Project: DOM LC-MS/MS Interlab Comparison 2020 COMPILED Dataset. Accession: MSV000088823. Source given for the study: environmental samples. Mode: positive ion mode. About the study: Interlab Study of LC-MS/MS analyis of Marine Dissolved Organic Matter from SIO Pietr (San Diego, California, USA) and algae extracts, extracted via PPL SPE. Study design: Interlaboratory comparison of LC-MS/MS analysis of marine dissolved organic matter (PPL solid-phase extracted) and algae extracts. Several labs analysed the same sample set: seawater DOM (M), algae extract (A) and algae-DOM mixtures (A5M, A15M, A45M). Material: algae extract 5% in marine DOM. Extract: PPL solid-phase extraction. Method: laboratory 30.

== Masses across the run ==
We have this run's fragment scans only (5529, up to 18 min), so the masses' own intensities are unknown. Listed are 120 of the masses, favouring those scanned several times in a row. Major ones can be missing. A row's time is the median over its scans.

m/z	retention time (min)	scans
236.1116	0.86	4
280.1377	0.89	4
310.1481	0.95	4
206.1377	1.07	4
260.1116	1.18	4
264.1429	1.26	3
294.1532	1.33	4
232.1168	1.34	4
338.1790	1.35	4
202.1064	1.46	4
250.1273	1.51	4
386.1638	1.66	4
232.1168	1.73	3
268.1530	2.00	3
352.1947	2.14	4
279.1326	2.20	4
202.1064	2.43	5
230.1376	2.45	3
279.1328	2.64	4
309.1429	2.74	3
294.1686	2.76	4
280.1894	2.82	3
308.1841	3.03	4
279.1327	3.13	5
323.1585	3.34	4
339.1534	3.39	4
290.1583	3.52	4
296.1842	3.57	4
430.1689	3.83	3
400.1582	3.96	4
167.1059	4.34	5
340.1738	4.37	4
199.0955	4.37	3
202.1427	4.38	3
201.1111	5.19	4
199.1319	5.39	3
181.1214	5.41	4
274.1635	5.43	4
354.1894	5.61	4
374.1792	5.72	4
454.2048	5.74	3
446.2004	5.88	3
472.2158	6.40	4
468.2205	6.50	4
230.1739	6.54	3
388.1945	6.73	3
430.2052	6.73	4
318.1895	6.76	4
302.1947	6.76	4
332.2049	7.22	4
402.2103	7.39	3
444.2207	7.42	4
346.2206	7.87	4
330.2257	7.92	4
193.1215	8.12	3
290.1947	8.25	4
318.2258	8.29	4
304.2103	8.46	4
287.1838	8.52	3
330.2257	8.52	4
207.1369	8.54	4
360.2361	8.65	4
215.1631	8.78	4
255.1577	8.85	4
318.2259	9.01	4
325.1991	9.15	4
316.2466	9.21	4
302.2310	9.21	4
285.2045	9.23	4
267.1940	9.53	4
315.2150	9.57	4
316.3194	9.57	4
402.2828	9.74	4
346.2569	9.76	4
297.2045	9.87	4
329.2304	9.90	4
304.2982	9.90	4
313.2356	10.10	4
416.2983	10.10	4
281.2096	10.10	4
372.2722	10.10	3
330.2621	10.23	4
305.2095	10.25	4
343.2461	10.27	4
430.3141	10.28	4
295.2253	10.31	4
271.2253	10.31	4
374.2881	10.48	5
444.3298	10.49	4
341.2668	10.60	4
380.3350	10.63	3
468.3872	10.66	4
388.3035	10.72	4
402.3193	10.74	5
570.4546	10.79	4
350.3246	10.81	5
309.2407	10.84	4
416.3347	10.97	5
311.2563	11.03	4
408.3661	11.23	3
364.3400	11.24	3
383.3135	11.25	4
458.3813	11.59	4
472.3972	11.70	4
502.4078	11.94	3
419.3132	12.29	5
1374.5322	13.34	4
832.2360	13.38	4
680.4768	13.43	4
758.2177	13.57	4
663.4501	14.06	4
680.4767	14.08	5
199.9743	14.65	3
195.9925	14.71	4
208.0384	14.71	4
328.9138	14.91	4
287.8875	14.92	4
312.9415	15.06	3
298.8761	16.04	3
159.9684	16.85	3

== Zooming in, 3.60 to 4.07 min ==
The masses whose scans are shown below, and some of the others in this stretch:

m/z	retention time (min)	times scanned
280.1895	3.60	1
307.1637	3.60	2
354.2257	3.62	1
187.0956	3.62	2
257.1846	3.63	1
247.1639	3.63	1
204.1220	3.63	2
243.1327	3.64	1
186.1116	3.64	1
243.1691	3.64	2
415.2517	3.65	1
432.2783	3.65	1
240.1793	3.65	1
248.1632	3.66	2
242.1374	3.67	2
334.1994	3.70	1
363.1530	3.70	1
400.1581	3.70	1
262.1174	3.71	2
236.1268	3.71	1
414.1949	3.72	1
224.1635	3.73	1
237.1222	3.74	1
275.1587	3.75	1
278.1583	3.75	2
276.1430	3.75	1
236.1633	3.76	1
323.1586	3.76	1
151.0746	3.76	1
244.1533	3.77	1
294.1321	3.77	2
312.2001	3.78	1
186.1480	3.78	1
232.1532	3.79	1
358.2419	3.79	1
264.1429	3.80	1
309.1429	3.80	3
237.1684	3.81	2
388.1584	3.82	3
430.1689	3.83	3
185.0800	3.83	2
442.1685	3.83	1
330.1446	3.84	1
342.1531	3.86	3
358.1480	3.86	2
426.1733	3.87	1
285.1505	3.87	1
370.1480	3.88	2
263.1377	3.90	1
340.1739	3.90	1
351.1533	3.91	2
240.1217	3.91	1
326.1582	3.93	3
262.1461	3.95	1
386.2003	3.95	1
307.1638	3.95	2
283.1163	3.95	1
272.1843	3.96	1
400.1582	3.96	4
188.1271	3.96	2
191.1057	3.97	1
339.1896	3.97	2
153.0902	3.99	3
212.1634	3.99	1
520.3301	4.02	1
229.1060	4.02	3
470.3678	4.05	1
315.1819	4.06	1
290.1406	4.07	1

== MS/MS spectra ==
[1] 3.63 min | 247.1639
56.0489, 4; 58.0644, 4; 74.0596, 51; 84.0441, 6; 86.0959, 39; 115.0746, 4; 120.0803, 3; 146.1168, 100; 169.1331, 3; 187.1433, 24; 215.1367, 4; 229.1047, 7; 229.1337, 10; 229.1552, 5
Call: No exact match. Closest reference: Thr-Ile, CCC(C)C(NC(=O)C(N)C(C)O)C(=O)O ([M+H]+ 233.1496), shifted by +14.0157 (+CH2). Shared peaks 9, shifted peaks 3. So [M+H]+ of C11H22N2O4. Treat the relationship as a lead only.
Peaks: 187.1433 C9H19N2O2+; 169.1331 C9H17N2O+; 146.1168 C7H16NO2+; 120.0803 C8H10N+; 86.0959 C5H12N+; 84.0441 C4H6NO+; 74.0596 C3H8NO+; 58.0644 C3H8N+; 56.0489 C3H6N+

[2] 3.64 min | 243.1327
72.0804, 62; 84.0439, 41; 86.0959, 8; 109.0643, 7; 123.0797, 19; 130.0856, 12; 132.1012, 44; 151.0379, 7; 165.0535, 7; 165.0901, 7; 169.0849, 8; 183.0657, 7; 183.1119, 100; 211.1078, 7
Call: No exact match. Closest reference: Pyroglutamylvaline, CC(C)C(NC(=O)C1CCC(=O)N1)C(=O)O ([M+H]+ 229.1183), shifted by +14.0157 (+CH2). 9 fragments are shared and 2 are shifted. Likely C11H18N2O4, observed as [M+H]+. The formula is firmer than the structure.
Peaks: 183.1119 C9H15N2O2+; 132.1012 C6H14NO2+; 130.0856 C6H12NO2+; 86.0959 C5H12N+; 84.0439 C4H6NO+; 72.0804 C4H10N+

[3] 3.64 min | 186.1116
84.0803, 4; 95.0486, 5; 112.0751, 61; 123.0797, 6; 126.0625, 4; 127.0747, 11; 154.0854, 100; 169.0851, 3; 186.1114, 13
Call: Ion formula C9H16NO3+; adduct and structure open. Estimated probability 1.00.
Peaks: 186.1114 C9H16NO3+ (precursor); 154.0854 C8H12NO2+; 127.0747 C7H11O2+; 123.0797 C8H11O+; 112.0751 C6H10NO+; 95.0486 C6H7O+

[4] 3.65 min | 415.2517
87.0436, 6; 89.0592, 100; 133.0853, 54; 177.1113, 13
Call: [M+H]+ of C18H38O10. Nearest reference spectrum Nonaethylene glycol, OCCOCCOCCOCCOCCOCCOCCOCCOCCO; the fit is partial, so an isomer is as likely.
Peaks: 177.1113 C8H17O4+; 133.0853 C6H13O3+; 89.0592 C4H9O2+; 87.0436 C4H7O2+

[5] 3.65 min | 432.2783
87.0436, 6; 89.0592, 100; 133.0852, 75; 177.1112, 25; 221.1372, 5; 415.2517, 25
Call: Comes out with scan 4, and the two masses fit one molecule, C18H38O10, as [M+H]+ there and [M+NH4]+ here. Likely Nonaethylene glycol, OCCOCCOCCOCCOCCOCCOCCOCCOCCO (C18H38O10, [M+NH4]+). Estimated probability 0.88. Likely class: Organooxygen compounds.
Peaks: 415.2517 C18H39O10+; 221.1372 C10H21O5+ (piece *CCOCCOCCOCCOCCO); 177.1112 C8H17O4+ (piece *CCOCCOCCOCCO); 133.0852 C6H13O3+ (piece *CCOCCOCCO); 89.0592 C4H9O2+ (piece *CCOCCO); 87.0436 C4H7O2+
Structure candidates for C18H38O10 [M+NH4]+, most likely first: Nonaethylene glycol, OCCOCCOCCOCCOCCOCCOCCOCCOCCO, p=0.88; none of these, p=0.12

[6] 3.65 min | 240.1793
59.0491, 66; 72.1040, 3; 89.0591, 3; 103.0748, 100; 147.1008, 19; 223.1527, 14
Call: Tetraglyme, COCCOCCOCCOCCOC; C10H22O5, [M+NH4]+. No standard was run. Estimated probability 0.99. Likely class: Organooxygen compounds.
Peaks: 223.1527 C10H23O5+; 147.1008 C7H15O3+ (piece *CCOCCOCCOC); 103.0748 C5H11O2+ (piece *CCOCCOC); 59.0491 C3H7O+
Structure candidates for C10H22O5 [M+NH4]+, most likely first: Tetraglyme, COCCOCCOCCOCCOC, p=0.99; none of these, p=0.01

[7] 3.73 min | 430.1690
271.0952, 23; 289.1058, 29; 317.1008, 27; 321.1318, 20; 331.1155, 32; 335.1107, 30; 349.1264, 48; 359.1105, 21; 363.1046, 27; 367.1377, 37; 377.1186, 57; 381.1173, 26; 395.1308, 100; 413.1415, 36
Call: C19H28NO10+; most likely C19H24O10 as [M+NH4]+. No structure assigned. Estimated probability 0.95.
Peaks: 413.1415 C19H25O10+; 395.1308 C19H23O9+; 367.1377 C18H23O8+; 363.1046 C18H19O8+; 359.1105 C19H19O7+; 349.1264 C18H21O7+; 335.1107 C17H19O7+; 331.1155 C18H19O6+; 321.1318 C17H21O6+; 317.1008 C17H17O6+; 289.1058 C16H17O5+; 271.0952 C16H15O4+

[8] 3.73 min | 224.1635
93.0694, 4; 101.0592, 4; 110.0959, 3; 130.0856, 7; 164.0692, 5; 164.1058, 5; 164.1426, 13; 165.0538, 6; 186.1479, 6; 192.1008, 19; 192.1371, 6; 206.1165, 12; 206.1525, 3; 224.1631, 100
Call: Tentative composition C13H22NO2+. This ion alone may not settle the call. Estimated probability 0.83.
Peaks: 224.1631 C13H22NO2+ (precursor); 206.1525 C13H20NO+; 192.1371 C12H18NO+; 186.1479 C10H20NO2+; 164.1426 C11H18N+; 164.1058 C10H14NO+; 101.0592 C5H9O2+; 93.0694 C7H9+

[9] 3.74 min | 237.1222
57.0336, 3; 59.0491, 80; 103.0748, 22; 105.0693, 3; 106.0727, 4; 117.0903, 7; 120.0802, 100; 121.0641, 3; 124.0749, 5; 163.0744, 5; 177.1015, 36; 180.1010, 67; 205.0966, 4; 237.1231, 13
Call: [M+H]+ of C12H16N2O3; a weak lead is methyl (2S)-2-[(2-aminoacetyl)amino]-3-phenylpropanoate, COC(=O)C(Cc1ccccc1)NC(=O)CN or something close to it. Estimated probability 0.53. Likely class: Carboxylic acids and derivatives.
Peaks: 237.1231 C12H17N2O3+ (precursor); 180.1010 C10H14NO2+; 177.1015 C10H13N2O+; 163.0744 C10H11O2+; 124.0749 C7H10NO+; 120.0802 C8H10N+; 117.0903 C6H13O2+; 103.0748 C5H11O2+; 59.0491 C3H7O+

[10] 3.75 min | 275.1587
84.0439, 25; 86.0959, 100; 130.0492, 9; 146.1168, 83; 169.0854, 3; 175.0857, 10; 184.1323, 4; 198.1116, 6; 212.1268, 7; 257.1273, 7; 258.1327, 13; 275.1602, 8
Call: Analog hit: gamma-Glutamylleucine | CC(C)CC(NC(=O)CCC(N)C(=O)O)C(=O)O | [M+H]+ | delta +14.0157 | +CH2. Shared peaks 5, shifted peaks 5. That gives C12H22N2O5 ([M+H]+). Reads as one more CH2 (methylated form or homolog).
Peaks: 275.1602 C12H23N2O5+ (precursor); 258.1327 C12H20NO5+; 212.1268 C11H18NO3+; 198.1116 C10H16NO3+; 184.1323 C10H18NO2+; 169.0854 C9H13O3+; 146.1168 C7H16NO2+; 130.0492 C5H8NO3+; 86.0959 C5H12N+; 84.0439 C4H6NO+

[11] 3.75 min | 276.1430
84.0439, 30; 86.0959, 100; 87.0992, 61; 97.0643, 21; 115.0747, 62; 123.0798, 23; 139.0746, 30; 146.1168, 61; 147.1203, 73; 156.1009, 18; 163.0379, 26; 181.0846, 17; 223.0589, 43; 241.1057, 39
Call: Tentative composition C12H22NO6+. Estimated probability 0.72.
Peaks: 241.1057 C12H17O5+; 181.0846 C10H13O3+; 163.0379 C9H7O3+; 156.1009 C8H14NO2+; 146.1168 C7H16NO2+; 139.0746 C8H11O2+; 123.0798 C8H11O+; 115.0747 C6H11O2+; 97.0643 C6H9O+; 86.0959 C5H12N+; 84.0439 C4H6NO+

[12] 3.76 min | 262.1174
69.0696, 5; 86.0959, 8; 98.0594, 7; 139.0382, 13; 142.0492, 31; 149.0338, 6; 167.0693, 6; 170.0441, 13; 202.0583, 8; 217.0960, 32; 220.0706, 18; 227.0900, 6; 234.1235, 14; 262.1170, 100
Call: Imazapyr, CC(C)C1(C)NC(c2ncccc2C(=O)O)=NC1=O or a close isomer (C13H15N3O3, [M+H]+). Estimated probability 0.93.
Peaks: 262.1170 C13H16N3O3+ (precursor); 220.0706 C10H10N3O3+; 217.0960 C12H13N2O2+; 167.0693 C9H11O3+; 149.0338 C7H5N2O2+; 142.0492 C6H8NO3+; 139.0382 C7H7O3+; 98.0594 C5H8NO+; 86.0959 C5H12N+; 69.0696 C5H9+
Structure candidates for C13H15N3O3 [M+H]+, most likely first: Imazapyr, CC(C)C1(C)NC(c2ncccc2C(=O)O)=NC1=O, p=0.13; none of these, p=0.87

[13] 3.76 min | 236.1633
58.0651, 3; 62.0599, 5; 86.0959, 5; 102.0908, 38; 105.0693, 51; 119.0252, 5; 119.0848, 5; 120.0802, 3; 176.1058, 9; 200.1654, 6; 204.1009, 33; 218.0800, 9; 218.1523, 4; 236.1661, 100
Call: Fragments with one fitting formula: 120.0802 C8H10N+, 119.0848 C9H11+, 105.0693 C8H9+, 102.0908 C5H12NO+, 86.0959 C5H12N+, 62.0599 C2H8NO+, 58.0651 C3H8N+. No formula scored well. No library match.

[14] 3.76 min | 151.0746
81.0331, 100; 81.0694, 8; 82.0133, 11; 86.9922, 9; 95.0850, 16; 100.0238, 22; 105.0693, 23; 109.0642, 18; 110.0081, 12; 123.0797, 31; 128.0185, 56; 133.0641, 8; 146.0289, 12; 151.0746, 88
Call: Ion formula C9H11O2+; adduct and structure open. Estimated probability 1.00.
Peaks: 151.0746 C9H11O2+ (precursor); 133.0641 C9H9O+; 123.0797 C8H11O+; 109.0642 C7H9O+; 105.0693 C8H9+; 95.0850 C7H11+; 81.0694 C6H9+; 81.0331 C5H5O+

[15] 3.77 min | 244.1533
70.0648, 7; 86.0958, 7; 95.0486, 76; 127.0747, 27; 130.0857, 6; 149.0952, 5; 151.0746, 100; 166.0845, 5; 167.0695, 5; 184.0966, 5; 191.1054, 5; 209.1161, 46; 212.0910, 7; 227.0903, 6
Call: C12H22NO4+; most likely C12H18O4 as [M+NH4]+. No structure assigned. Estimated probability 0.96.
Peaks: 209.1161 C12H17O3+; 191.1054 C12H15O2+; 184.0966 C9H14NO3+; 167.0695 C9H11O3+; 166.0845 C9H12NO2+; 151.0746 C9H11O2+; 149.0952 C10H13O+; 127.0747 C7H11O2+; 95.0486 C6H7O+

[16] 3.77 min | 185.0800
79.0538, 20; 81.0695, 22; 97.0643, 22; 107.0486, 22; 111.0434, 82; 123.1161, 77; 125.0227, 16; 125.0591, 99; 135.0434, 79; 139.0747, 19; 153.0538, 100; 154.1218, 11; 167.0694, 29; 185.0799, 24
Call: Ion formula C9H13O4+; adduct and structure open. Estimated probability 1.00.
Peaks: 185.0799 C9H13O4+ (precursor); 167.0694 C9H11O3+; 153.0538 C8H9O3+; 139.0747 C8H11O2+; 135.0434 C8H7O2+; 125.0591 C7H9O2+; 125.0227 C6H5O3+; 111.0434 C6H7O2+; 107.0486 C7H7O+; 97.0643 C6H9O+; 81.0695 C6H9+; 79.0538 C6H7+

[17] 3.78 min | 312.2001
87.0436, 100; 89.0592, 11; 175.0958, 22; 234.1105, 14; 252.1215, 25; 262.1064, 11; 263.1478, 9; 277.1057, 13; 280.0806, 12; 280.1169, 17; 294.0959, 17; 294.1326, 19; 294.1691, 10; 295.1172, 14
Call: C13H30NO7+; most likely C13H26O7 as [M+NH4]+. No structure assigned.

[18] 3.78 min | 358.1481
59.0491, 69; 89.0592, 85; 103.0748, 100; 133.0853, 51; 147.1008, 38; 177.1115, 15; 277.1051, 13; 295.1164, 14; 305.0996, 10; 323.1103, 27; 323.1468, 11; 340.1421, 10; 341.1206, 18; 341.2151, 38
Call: C16H24NO8+; most likely C16H20O8 as [M+NH4]+. No structure assigned. Estimated probability 0.96.
Peaks: 341.1206 C16H21O8+; 323.1103 C16H19O7+; 305.0996 C16H17O6+; 295.1164 C15H19O6+; 277.1051 C15H17O5+; 177.1115 C8H17O4+; 147.1008 C7H15O3+; 133.0853 C6H13O3+; 103.0748 C5H11O2+; 89.0592 C4H9O2+; 59.0491 C3H7O+

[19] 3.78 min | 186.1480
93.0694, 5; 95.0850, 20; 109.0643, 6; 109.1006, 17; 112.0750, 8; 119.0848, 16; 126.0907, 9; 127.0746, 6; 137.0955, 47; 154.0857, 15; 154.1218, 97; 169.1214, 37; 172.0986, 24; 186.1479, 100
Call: Tentatively methyl 2-[1-(aminomethyl)cyclohexyl]acetate, COC(=O)CC1(CN)CCCCC1 (C10H19NO2, [M+H]+). Estimated probability 0.61.
Peaks: 186.1479 C10H20NO2+ (precursor); 169.1214 C10H17O2+; 154.1218 C9H16NO+; 137.0955 C9H13O+; 127.0746 C7H11O2+; 126.0907 C7H12NO+; 119.0848 C9H11+; 112.0750 C6H10NO+; 109.1006 C8H13+; 109.0643 C7H9O+; 95.0850 C7H11+; 93.0694 C7H9+
Structure candidates for C10H19NO2 [M+H]+, most likely first: methyl 2-[1-(aminomethyl)cyclohexyl]acetate, COC(=O)CC1(CN)CCCCC1, p=0.61; Atagabalin, CC1CC(CN)(CC(=O)O)CC1C, p=0.07; none of these, p=0.32

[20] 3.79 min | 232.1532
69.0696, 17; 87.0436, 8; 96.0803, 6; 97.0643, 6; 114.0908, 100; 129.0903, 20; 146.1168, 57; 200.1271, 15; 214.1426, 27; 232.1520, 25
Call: Ion formula C11H22NO4+; adduct and structure open. Estimated probability 1.00. Likely class: Fatty Acyls.
Peaks: 232.1520 C11H22NO4+ (precursor); 214.1426 C11H20NO3+; 200.1271 C10H18NO3+; 146.1168 C7H16NO2+; 129.0903 C7H13O2+; 114.0908 C6H12NO+; 97.0643 C6H9O+; 96.0803 C6H10N+; 87.0436 C4H7O2+; 69.0696 C5H9+

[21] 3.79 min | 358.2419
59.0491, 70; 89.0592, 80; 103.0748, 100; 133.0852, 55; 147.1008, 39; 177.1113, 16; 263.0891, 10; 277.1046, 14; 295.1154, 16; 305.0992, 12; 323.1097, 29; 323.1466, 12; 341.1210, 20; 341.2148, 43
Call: Likely COCCOCCOCCOCCOCCOCCOCCO (C15H32O8, [M+NH4]+). Estimated probability 0.75.
Peaks: 341.2148 C15H33O8+; 177.1113 C8H17O4+; 147.1008 C7H15O3+ (piece *CCOCCOCCOC); 133.0852 C6H13O3+; 103.0748 C5H11O2+ (piece *CCOCCOC); 89.0592 C4H9O2+; 59.0491 C3H7O+
Structure candidates for C15H32O8 [M+NH4]+, most likely first: COCCOCCOCCOCCOCCOCCOCCO, p=0.75; none of these, p=0.25

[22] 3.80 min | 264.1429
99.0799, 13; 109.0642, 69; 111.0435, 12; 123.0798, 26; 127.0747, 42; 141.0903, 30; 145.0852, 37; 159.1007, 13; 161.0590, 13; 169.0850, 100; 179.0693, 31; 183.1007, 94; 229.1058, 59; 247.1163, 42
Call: Ion formula C11H22NO6+; adduct and structure open. Estimated probability 0.99.
Peaks: 247.1163 C11H19O6+; 229.1058 C11H17O5+; 183.1007 C10H15O3+; 179.0693 C10H11O3+; 169.0850 C9H13O3+; 161.0590 C10H9O2+; 159.1007 C8H15O3+; 145.0852 C7H13O3+; 141.0903 C8H13O2+; 127.0747 C7H11O2+; 123.0798 C8H11O+; 111.0435 C6H7O2+; 109.0642 C7H9O+; 99.0799 C6H11O+

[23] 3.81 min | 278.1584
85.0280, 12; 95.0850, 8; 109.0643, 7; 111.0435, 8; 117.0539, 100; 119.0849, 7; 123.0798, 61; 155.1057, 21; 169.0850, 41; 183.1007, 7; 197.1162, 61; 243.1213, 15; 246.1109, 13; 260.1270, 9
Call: C12H24NO6+; most likely C12H20O6 as [M+NH4]+. No structure assigned. Estimated probability 0.96.
Peaks: 243.1213 C12H19O5+; 197.1162 C11H17O3+; 183.1007 C10H15O3+; 169.0850 C9H13O3+; 155.1057 C9H15O2+; 123.0798 C8H11O+; 119.0849 C9H11+; 117.0539 C5H9O3+; 111.0435 C6H7O2+; 109.0643 C7H9O+; 95.0850 C7H11+; 85.0280 C4H5O2+

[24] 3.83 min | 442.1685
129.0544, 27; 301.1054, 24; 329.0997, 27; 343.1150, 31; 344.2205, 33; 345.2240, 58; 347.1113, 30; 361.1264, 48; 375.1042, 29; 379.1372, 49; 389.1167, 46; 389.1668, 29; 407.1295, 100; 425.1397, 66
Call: Ion formula C20H28NO10+; adduct and structure open. Estimated probability 1.00.
Peaks: 389.1668 C17H27NO9+•; 379.1372 C19H23O8+; 361.1264 C19H21O7+; 347.1113 C18H19O7+; 343.1150 C19H19O6+; 329.0997 C18H17O6+; 301.1054 C17H17O5+; 129.0544 C6H9O3+

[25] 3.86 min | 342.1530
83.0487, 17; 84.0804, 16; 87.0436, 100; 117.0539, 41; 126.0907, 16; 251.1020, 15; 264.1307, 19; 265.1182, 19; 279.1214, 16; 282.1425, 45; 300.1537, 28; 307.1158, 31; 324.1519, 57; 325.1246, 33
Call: C16H24NO7+; most likely C16H20O7 as [M+NH4]+. No structure assigned. Estimated probability 0.95.
Peaks: 307.1158 C16H19O6+; 279.1214 C15H19O5+; 117.0539 C5H9O3+; 87.0436 C4H7O2+; 83.0487 C5H7O+

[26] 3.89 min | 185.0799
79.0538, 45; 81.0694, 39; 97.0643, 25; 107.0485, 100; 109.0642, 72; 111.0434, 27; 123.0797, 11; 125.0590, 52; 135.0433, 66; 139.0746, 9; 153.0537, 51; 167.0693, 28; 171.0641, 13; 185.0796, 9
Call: Ion formula C9H13O4+; adduct and structure open. Estimated probability 1.00.
Peaks: 185.0796 C9H13O4+ (precursor); 171.0641 C8H11O4+; 167.0693 C9H11O3+; 153.0537 C8H9O3+; 139.0746 C8H11O2+; 135.0433 C8H7O2+; 125.0590 C7H9O2+; 123.0797 C8H11O+; 111.0434 C6H7O2+; 109.0642 C7H9O+; 107.0485 C7H7O+; 97.0643 C6H9O+; 81.0694 C6H9+; 79.0538 C6H7+

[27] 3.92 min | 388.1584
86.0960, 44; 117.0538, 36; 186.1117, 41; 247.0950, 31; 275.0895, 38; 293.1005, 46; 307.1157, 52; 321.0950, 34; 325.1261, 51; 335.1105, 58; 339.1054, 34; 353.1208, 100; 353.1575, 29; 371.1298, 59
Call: Ion formula C17H26NO9+; adduct and structure open. Estimated probability 1.00. Likely class: Prenol lipids.
Peaks: 353.1208 C17H21O8+; 339.1054 C16H19O8+; 335.1105 C17H19O7+; 325.1261 C16H21O7+; 321.0950 C16H17O7+; 307.1157 C16H19O6+; 293.1005 C15H17O6+; 275.0895 C15H15O5+; 247.0950 C14H15O4+; 186.1117 C9H16NO3+; 117.0538 C5H9O3+

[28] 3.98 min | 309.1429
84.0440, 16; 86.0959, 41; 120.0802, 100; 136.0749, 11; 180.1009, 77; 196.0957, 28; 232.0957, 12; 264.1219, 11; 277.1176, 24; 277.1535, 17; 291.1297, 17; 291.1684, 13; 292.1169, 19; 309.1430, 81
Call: Ion formula C15H21N2O5+; adduct and structure open. Estimated probability 1.00. Likely class: Carboxylic acids and derivatives.
Peaks: 309.1430 C15H21N2O5+ (precursor); 292.1169 C15H18NO5+; 277.1176 C14H17N2O4+; 264.1219 C14H18NO4+; 232.0957 C13H14NO3+; 196.0957 C10H14NO3+; 180.1009 C10H14NO2+; 136.0749 C8H10NO+; 120.0802 C8H10N+; 86.0959 C5H12N+; 84.0440 C4H6NO+

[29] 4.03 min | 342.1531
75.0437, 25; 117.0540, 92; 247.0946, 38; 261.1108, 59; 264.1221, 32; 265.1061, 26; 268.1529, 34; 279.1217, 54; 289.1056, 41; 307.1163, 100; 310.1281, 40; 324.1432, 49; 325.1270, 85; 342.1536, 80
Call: Ion formula C16H24NO7+; adduct and structure open. Estimated probability 1.00.
Peaks: 342.1536 C16H24NO7+ (precursor); 325.1270 C16H21O7+; 324.1432 C16H22NO6+; 307.1163 C16H19O6+; 289.1056 C16H17O5+; 279.1217 C15H19O5+; 268.1529 C14H22NO4+; 265.1061 C14H17O5+; 264.1221 C14H18NO4+; 261.1108 C15H17O4+; 247.0946 C14H15O4+; 117.0540 C5H9O3+; 75.0437 C3H7O2+

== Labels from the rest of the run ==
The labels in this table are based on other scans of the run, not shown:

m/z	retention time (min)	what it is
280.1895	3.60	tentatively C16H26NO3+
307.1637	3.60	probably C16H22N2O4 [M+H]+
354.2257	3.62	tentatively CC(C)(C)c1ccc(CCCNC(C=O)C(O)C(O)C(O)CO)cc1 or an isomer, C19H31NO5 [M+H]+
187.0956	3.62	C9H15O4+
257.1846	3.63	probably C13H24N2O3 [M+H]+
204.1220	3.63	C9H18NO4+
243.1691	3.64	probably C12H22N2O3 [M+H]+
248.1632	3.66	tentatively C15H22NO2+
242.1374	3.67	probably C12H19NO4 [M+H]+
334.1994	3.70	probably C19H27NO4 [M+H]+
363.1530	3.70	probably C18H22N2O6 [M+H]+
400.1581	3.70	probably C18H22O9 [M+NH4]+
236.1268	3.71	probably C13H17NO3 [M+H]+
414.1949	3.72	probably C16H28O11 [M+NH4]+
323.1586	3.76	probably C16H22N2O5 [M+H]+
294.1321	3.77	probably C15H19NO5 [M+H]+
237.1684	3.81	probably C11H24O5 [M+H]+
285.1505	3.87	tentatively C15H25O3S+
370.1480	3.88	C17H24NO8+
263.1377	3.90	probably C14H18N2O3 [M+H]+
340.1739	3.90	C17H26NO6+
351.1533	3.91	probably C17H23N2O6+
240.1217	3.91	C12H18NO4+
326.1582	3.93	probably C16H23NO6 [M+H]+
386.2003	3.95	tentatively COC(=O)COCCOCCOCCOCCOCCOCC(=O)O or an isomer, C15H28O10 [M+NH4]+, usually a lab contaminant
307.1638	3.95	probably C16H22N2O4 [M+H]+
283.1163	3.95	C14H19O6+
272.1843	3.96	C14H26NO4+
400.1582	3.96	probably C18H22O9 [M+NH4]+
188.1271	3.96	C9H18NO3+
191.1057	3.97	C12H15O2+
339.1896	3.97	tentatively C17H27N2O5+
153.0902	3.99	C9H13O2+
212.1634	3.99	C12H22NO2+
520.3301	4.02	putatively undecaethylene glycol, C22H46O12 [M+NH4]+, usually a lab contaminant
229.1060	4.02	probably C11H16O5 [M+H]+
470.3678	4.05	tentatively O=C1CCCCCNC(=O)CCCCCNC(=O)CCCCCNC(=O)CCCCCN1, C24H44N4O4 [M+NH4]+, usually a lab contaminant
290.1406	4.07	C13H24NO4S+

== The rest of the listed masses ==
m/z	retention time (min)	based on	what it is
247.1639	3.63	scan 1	probably C11H22N2O4 [M+H]+
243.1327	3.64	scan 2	probably C11H18N2O4 [M+H]+
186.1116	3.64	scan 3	C9H16NO3+
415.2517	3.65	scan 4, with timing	probably [M+H]+ of the molecule that gives 432.2783 (likely Nonaethylene glycol), usually a lab contaminant
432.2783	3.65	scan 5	likely Nonaethylene glycol, C18H38O10 [M+NH4]+, usually a lab contaminant
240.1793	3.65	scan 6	Tetraglyme, C10H22O5 [M+NH4]+, usually a lab contaminant
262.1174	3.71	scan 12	Imazapyr or an isomer, C13H15N3O3 [M+H]+
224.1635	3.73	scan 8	tentatively C13H22NO2+
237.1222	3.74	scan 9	tentatively methyl (2S)-2-[(2-aminoacetyl)amino]-3-phenylpropanoate or an isomer, C12H16N2O3 [M+H]+
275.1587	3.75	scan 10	probably C12H22N2O5 [M+H]+
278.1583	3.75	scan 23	probably C12H20O6 [M+NH4]+
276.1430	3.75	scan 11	tentatively C12H22NO6+
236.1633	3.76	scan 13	unknown
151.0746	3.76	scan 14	C9H11O2+
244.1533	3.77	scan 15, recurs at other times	probably C12H18O4 [M+NH4]+ (perhaps background, or a peak's tail)
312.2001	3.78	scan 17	probably C13H26O7 [M+NH4]+
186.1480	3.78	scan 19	tentatively methyl 2-[1-(aminomethyl)cyclohexyl]acetate, C10H19NO2 [M+H]+
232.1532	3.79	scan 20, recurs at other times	C11H22NO4+ (perhaps background, or a peak's tail)
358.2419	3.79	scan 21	likely COCCOCCOCCOCCOCCOCCOCCO, C15H32O8 [M+NH4]+, usually a lab contaminant
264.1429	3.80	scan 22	C11H22NO6+
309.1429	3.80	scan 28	C15H21N2O5+
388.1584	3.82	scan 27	C17H26NO9+
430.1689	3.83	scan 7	probably C19H24O10 [M+NH4]+
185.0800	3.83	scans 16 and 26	C9H13O4+
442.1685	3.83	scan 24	C20H28NO10+
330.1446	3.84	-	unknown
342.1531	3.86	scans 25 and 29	probably C16H20O7 [M+NH4]+
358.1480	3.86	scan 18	probably C16H20O8 [M+NH4]+
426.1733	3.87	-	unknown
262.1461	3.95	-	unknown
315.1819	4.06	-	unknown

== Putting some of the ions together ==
- At 3.65 min, 2 masses probably come from one molecule, likely Nonaethylene glycol (C18H38O10), usually a lab contaminant: 432.2783 [M+NH4]+ and 415.2517 [M+H]+.